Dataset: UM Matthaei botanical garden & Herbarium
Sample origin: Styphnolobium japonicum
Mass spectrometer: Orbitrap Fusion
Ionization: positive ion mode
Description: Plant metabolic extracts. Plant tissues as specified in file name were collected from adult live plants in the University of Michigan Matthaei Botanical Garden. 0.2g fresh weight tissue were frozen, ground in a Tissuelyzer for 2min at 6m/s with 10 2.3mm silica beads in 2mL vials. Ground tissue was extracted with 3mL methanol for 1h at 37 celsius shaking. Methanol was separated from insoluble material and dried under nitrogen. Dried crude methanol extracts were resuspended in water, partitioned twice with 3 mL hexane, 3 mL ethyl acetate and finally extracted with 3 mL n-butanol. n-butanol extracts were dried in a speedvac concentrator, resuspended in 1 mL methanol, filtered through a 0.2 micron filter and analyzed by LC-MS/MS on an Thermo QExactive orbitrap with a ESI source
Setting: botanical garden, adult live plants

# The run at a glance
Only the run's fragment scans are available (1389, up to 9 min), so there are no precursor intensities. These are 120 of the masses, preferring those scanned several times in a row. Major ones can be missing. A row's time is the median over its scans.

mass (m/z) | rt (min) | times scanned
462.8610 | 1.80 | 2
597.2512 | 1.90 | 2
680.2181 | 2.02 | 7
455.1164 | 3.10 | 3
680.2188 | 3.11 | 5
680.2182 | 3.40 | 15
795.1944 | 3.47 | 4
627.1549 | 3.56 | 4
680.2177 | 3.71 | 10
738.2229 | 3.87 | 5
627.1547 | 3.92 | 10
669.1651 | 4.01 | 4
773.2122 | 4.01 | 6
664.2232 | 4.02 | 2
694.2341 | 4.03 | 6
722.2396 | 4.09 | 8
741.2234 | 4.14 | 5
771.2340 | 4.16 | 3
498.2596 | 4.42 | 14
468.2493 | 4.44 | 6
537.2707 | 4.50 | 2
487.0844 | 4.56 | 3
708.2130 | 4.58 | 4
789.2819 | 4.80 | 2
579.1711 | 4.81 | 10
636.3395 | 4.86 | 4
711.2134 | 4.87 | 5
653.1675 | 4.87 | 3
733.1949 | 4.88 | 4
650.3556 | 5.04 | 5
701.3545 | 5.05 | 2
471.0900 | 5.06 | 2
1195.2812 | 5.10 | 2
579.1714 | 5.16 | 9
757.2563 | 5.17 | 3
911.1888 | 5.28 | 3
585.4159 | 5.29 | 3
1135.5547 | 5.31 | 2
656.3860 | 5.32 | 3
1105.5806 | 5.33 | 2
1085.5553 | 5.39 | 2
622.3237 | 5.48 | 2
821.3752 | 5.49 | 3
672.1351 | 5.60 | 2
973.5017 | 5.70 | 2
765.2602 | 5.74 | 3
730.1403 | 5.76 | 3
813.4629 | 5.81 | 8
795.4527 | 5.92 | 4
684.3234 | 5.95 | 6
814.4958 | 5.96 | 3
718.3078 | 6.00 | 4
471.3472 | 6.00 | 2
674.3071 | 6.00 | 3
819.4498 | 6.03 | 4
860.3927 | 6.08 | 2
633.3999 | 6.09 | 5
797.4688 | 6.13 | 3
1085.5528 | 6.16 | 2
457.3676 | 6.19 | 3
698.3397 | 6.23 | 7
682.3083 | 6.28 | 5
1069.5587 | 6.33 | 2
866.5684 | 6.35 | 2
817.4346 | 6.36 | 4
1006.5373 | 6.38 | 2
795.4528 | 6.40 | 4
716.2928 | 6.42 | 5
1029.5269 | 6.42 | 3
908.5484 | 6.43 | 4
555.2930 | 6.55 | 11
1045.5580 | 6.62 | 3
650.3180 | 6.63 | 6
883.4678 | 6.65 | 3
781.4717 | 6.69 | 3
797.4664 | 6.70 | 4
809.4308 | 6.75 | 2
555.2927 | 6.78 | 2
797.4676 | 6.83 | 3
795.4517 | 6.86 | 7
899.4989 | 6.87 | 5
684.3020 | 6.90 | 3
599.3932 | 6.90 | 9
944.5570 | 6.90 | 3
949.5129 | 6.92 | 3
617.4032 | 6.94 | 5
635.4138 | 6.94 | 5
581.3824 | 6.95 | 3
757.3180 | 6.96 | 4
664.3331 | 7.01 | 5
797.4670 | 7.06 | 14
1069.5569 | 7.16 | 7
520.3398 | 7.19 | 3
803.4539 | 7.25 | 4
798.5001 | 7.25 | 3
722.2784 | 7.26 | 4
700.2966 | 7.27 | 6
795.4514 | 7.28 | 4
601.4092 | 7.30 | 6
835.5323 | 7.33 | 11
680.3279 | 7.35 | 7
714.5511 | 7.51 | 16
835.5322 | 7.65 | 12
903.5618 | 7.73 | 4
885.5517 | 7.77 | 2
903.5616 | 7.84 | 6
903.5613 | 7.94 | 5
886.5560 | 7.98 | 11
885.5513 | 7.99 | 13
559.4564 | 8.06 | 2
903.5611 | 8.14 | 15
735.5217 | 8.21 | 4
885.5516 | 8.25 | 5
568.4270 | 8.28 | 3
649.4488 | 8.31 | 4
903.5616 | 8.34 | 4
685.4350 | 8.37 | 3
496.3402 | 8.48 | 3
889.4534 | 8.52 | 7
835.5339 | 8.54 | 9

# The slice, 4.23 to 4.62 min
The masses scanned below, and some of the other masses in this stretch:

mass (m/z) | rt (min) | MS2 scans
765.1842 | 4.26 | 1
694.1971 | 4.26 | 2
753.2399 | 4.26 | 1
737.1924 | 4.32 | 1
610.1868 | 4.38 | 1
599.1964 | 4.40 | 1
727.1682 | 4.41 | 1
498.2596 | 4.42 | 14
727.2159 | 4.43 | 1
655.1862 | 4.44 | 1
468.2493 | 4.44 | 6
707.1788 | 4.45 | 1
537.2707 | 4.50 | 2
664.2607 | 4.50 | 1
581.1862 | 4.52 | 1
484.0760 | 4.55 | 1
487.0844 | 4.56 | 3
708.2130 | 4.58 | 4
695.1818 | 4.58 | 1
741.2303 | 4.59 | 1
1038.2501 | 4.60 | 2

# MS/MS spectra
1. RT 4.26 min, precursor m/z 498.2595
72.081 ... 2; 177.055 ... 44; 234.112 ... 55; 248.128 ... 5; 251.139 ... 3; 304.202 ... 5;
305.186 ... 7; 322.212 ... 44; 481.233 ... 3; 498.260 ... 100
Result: Level 3: C27H35N3O6 | [M+H]+ | Di-feruloyl-spermidine or isomer | COc1cc(C=CC(=O)NCCCCNCCCNC(=O)C=Cc2ccc(O)c(OC)c2)ccc1O. (Benzenoids / Phenols).
Annotated peaks: 177.055 C10H9O3+; 234.112 C13H16NO3+; 305.186 C17H25N2O3+; 322.212 C17H28N3O3+; 498.260 precursor

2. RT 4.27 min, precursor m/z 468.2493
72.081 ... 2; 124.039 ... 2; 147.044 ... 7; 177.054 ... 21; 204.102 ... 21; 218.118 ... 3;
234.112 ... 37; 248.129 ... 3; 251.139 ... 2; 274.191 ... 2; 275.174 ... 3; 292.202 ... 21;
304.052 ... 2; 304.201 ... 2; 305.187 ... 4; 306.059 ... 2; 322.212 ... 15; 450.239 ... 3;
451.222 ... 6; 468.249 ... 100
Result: Ion formula C26H34N3O5+; adduct and structure open.
Annotated peaks: 72.081 C4H10N+; 124.039 C6H6NO2+; 147.044 C9H7O2+; 177.054 C10H9O3+; 204.102 C12H14NO2+; 218.118 C13H16NO2+; 234.112 C13H16NO3+; 248.129 C14H18NO3+; 251.139 C13H19N2O3+; 274.191 C16H24N3O+; 292.202 C16H26N3O2+; 305.187 C17H25N2O3+; 322.212 C17H28N3O3+; 450.239 C26H32N3O4+ loss of H2O; 468.249 precursor

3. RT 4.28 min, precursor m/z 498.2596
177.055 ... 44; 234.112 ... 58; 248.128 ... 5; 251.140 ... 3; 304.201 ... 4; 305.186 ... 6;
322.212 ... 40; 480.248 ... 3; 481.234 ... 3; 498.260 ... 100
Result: Level 2: Di-feruloyl-spermidine | C27H35N3O6 | [M+H]+ | C(=CC(=O)NCCCCNCCCNC(=O)C=Cc1ccc(O)c(OC)c1)c1ccc(O)c(OC)c1. (Benzenoids > Phenols).
Annotated peaks: 177.055 C10H9O3+ feruloyl acylium; 234.112 C13H16NO3+ (*CCCNC(=O)C=Cc1ccc(O)c(OC)c1); 305.186 C17H25N2O3+; 322.212 C17H28N3O3+; 498.260 precursor

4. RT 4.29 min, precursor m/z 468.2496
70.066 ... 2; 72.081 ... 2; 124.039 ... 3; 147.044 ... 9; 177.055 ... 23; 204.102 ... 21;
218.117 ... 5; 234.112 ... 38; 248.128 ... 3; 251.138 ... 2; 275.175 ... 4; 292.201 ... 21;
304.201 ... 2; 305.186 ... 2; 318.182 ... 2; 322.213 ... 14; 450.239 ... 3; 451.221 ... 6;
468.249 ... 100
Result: Ion formula C26H34N3O5+; adduct and structure open.
Annotated peaks: 70.066 C4H8N+; 72.081 C4H10N+; 124.039 C6H6NO2+; 147.044 C9H7O2+; 177.055 C10H9O3+; 204.102 C12H14NO2+; 234.112 C13H16NO3+; 248.128 C14H18NO3+; 305.186 C17H25N2O3+; 318.182 C17H24N3O3+; 322.213 C17H28N3O3+; 450.239 C26H32N3O4+ loss of H2O; 468.249 precursor

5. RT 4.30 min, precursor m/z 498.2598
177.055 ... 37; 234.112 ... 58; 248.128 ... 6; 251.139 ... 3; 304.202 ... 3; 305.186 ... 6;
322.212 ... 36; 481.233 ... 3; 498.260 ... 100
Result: [M+H]+ of Di-feruloyl-spermidine (C27H35N3O6); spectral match. COc1cc(C=CC(=O)NCCCCNCCCNC(=O)C=Cc2ccc(O)c(OC)c2)ccc1O. Compound class: Phenols.
Annotated peaks: 177.055 C10H9O3+ feruloyl acylium; 234.112 C13H16NO3+ (*CCCNC(=O)C=Cc1ccc(O)c(OC)c1); 305.186 C17H25N2O3+; 322.212 C17H28N3O3+; 498.260 precursor

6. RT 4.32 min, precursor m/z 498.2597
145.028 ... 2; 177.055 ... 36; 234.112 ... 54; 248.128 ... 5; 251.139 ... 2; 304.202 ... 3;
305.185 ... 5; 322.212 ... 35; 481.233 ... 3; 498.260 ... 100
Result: [M+H]+ of Di-feruloyl-spermidine (C27H35N3O6); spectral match. COc1cc(C=CC(=O)NCCCCNCCCNC(=O)C=Cc2ccc(O)c(OC)c2)ccc1O A positional isomer or stereoisomer could give the same spectrum. Belongs to Phenols.
Annotated peaks: 145.028 C9H5O2+; 177.055 C10H9O3+ feruloyl acylium; 234.112 C13H16NO3+ (*CCCNC(=O)C=Cc1ccc(O)c(OC)c1); 305.185 C17H25N2O3+; 322.212 C17H28N3O3+; 498.260 precursor

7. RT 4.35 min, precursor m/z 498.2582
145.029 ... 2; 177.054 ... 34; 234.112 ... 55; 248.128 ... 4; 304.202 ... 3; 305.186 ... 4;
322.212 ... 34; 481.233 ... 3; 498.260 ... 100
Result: [M+H]+ of C27H35N3O6. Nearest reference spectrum Di-feruloyl-spermidine, COc1cc(C=CC(=O)NCCCCNCCCNC(=O)C=Cc2ccc(O)c(OC)c2)ccc1O; the fit is partial, so an isomer is as likely. Belongs to Benzenoids / Phenols.
Annotated peaks: 145.029 C9H5O2+; 177.054 C10H9O3+; 234.112 C13H16NO3+; 305.186 C17H25N2O3+; 322.212 C17H28N3O3+; 498.260 precursor

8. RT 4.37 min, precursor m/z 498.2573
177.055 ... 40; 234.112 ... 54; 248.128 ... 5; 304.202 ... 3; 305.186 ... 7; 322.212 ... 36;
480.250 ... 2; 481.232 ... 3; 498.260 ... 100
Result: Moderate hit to Di-feruloyl-spermidine, COc1cc(C=CC(=O)NCCCCNCCCNC(=O)C=Cc2ccc(O)c(OC)c2)ccc1O; C27H35N3O6 as [M+H]+. The formula is firmer than the structure. Compound class: Benzenoids / Phenols.
Annotated peaks: 177.055 C10H9O3+; 234.112 C13H16NO3+; 305.186 C17H25N2O3+; 322.212 C17H28N3O3+; 498.260 precursor

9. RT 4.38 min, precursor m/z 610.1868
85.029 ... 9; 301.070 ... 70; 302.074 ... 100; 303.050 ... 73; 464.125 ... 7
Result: Ion formula probably C28H33O15+. The selected precursor is its M+1 isotope peak.

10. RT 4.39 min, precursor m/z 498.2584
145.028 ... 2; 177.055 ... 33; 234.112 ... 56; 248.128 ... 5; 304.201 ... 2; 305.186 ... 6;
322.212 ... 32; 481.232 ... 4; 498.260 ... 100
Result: Level 3: C27H35N3O6 | [M+H]+ | Di-feruloyl-spermidine or isomer | C(CNCCCCNC(=O)C=Cc1ccc(O)c(OC)c1)CNC(=O)C=Cc1ccc(O)c(OC)c1. Class: Phenols.
Annotated peaks: 145.028 C9H5O2+; 177.055 C10H9O3+; 234.112 C13H16NO3+; 305.186 C17H25N2O3+; 322.212 C17H28N3O3+; 498.260 precursor

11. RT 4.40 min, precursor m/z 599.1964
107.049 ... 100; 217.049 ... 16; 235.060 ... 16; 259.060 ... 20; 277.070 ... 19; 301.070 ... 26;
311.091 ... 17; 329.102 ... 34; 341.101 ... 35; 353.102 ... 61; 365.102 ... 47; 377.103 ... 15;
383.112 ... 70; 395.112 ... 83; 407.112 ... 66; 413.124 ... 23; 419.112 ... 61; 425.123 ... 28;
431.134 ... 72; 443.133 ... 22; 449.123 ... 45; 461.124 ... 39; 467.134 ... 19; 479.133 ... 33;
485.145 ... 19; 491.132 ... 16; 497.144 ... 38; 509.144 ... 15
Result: Likely Phloretin + C-Hex, C-Hex, O=C(CCc1ccc(O)cc1)c1c(O)c(C2OC(CO)C(O)C(O)C2O)c(O)c(C2OC(CO)C(O)C(O)C2O)c1O (C27H34O15, [M+H]+).

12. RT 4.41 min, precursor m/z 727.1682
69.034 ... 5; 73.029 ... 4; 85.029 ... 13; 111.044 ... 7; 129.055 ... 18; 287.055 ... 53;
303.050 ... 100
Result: By mass alone: 129.055 C6H9O3+, 111.044 C6H7O2+, 85.029 C4H5O2+. Ranked ion formulas (unconfirmed): C31H35O20+, score 0.34; C38H31O15+, score 0.11.

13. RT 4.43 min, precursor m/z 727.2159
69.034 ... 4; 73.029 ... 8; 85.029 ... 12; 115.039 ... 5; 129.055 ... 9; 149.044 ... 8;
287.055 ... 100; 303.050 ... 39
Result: Ranked ion formulas (unconfirmed): C43H35O11+, score 0.50. If right, neutral C43H34O11, [M+H]+. Under C43H35O11+: peaks explained: 303.050 C15H11O7+, 287.055 C15H11O6+, 149.044 C5H9O5+, 129.055 C6H9O3+, 115.039 C5H7O3+, 85.029 C4H5O2+, 73.029 C3H5O2+, 69.034 C4H5O+.

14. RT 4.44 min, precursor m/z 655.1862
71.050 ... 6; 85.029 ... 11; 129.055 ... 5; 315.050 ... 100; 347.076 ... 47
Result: Ion formula C29H35O17+; adduct and structure open.
Annotated peaks: 71.050 C4H7O+; 85.029 C4H5O2+; 129.055 C6H9O3+; 315.050 C16H11O7+; 347.076 C17H15O8+

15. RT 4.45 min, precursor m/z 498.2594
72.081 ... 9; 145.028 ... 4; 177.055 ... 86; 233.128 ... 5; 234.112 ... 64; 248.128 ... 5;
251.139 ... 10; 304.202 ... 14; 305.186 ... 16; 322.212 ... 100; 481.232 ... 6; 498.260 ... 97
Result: Tentative: Di-feruloyl-spermidine (C27H35N3O6, [M+H]+), COc1cc(C=CC(=O)NCCCCNCCCNC(=O)C=Cc2ccc(O)c(OC)c2)ccc1O, or a close isomer. Belongs to Phenols.
Annotated peaks: 145.028 C9H5O2+; 177.055 C10H9O3+; 234.112 C13H16NO3+; 305.186 C17H25N2O3+; 322.212 C17H28N3O3+; 498.260 precursor

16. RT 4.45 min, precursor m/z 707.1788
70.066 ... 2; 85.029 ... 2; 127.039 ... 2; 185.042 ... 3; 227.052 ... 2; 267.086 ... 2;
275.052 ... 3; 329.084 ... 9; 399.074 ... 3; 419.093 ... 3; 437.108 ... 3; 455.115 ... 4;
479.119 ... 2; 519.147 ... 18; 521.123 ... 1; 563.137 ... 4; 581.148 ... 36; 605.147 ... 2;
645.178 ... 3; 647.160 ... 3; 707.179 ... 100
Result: Ion C30H36NaO18+, likely [M+Na]+ of C30H36O18; structure open.
Annotated peaks: 85.029 C4H5O2+; 127.039 C6H7O3+; 185.042 C6H10NaO5+; 267.086 C13H15O6+; 329.084 C12H18NaO9+; 399.074 C11H20NaO14+; 479.119 C22H23O12+; 519.147 C23H28NaO12+; 563.137 C24H28NaO14+; 581.148 C24H30NaO15+; 605.147 C26H30NaO15+; 645.178 C29H34NaO15+ loss of CH2O3; 647.160 C28H32NaO16+ loss of C2H4O2; 707.179 precursor
Chance of each structure for C30H36O18 [M+Na]+: Cc1occc(=O)c1OC1OC(COC(=O)CC(C)(O)CC(=O)O)C(O)C(O)C1OC1OCC(O)(COC(=O)c2ccc(O)cc2)C1O (in silico): 19%; something else: 81%

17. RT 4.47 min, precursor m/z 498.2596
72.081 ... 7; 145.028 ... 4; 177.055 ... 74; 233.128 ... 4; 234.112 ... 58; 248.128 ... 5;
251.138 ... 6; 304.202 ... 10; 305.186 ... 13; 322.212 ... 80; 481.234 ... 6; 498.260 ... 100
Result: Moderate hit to Di-feruloyl-spermidine, COc1cc(C=CC(=O)NCCCCNCCCNC(=O)C=Cc2ccc(O)c(OC)c2)ccc1O; C27H35N3O6 as [M+H]+. The formula is firmer than the structure. Compound class: Phenols.
Annotated peaks: 145.028 C9H5O2+; 177.055 C10H9O3+; 234.112 C13H16NO3+; 305.186 C17H25N2O3+; 322.212 C17H28N3O3+; 498.260 precursor

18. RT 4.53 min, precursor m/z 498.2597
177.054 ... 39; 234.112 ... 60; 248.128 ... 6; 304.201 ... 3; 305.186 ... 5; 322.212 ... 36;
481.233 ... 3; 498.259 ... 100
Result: Level 2: Di-feruloyl-spermidine | C27H35N3O6 | [M+H]+ | COc1cc(C=CC(=O)NCCCCNCCCNC(=O)C=Cc2ccc(O)c(OC)c2)ccc1O. (Phenols).
Annotated peaks: 177.054 C10H9O3+ feruloyl acylium; 234.112 C13H16NO3+ (*CCCNC(=O)C=Cc1ccc(O)c(OC)c1); 305.186 C17H25N2O3+; 322.212 C17H28N3O3+; 498.259 precursor

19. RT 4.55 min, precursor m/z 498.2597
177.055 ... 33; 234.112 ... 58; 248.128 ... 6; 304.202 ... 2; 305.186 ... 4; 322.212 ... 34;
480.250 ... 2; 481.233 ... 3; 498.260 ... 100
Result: C27H35N3O6, [M+H]+: Di-feruloyl-spermidine or an isomer (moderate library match). C(=CC(=O)NCCCNCCCCNC(=O)C=Cc1ccc(O)c(OC)c1)c1ccc(O)c(OC)c1. Belongs to Benzenoids / Phenols.
Annotated peaks: 177.055 C10H9O3+; 234.112 C13H16NO3+; 305.186 C17H25N2O3+; 322.212 C17H28N3O3+; 498.260 precursor

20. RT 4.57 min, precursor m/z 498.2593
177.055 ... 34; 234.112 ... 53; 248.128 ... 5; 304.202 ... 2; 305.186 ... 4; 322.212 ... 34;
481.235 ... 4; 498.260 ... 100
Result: Ion formula C27H36N3O6+; adduct and structure open. Likely class: Phenols.
Annotated peaks: 177.055 C10H9O3+; 234.112 C13H16NO3+; 248.128 C14H18NO3+; 304.202 C17H26N3O2+; 305.186 C17H25N2O3+; 322.212 C17H28N3O3+; 481.235 C27H33N2O6+ loss of NH3; 498.260 precursor

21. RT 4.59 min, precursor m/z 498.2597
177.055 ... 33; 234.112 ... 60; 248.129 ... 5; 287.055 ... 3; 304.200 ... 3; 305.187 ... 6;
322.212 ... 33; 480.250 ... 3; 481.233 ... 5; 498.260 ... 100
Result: Tentative: Di-feruloyl-spermidine (C27H35N3O6, [M+H]+), COc1cc(C=CC(=O)NCCCCNCCCNC(=O)C=Cc2ccc(O)c(OC)c2)ccc1O, or a close isomer. Belongs to Phenols.
Annotated peaks: 177.055 C10H9O3+; 234.112 C13H16NO3+; 305.187 C17H25N2O3+; 322.212 C17H28N3O3+; 498.260 precursor

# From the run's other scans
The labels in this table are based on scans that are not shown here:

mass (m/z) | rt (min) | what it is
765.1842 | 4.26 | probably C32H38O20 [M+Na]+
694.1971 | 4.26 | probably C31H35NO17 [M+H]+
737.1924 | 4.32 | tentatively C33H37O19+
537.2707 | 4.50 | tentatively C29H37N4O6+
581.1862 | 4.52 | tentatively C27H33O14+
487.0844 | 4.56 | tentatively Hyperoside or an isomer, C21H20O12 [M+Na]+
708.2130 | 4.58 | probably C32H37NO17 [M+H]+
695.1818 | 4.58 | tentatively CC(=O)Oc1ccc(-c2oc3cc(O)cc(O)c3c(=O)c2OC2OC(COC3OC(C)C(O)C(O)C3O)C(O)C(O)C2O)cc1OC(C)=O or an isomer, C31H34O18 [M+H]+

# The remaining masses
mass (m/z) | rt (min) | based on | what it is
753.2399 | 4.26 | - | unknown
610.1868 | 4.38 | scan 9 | perhaps an isotope peak of C28H33O15+
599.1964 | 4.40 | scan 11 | likely Phloretin + C-Hex, C-Hex, C27H34O15 [M+H]+
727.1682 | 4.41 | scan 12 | unknown
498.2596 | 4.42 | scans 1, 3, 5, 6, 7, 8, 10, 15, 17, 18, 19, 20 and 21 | putatively Di-feruloyl-spermidine, C27H35N3O6 [M+H]+
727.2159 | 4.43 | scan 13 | unknown
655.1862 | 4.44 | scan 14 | C29H35O17+
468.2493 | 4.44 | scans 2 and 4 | C26H34N3O5+
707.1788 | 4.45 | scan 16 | probably C30H36O18 [M+Na]+
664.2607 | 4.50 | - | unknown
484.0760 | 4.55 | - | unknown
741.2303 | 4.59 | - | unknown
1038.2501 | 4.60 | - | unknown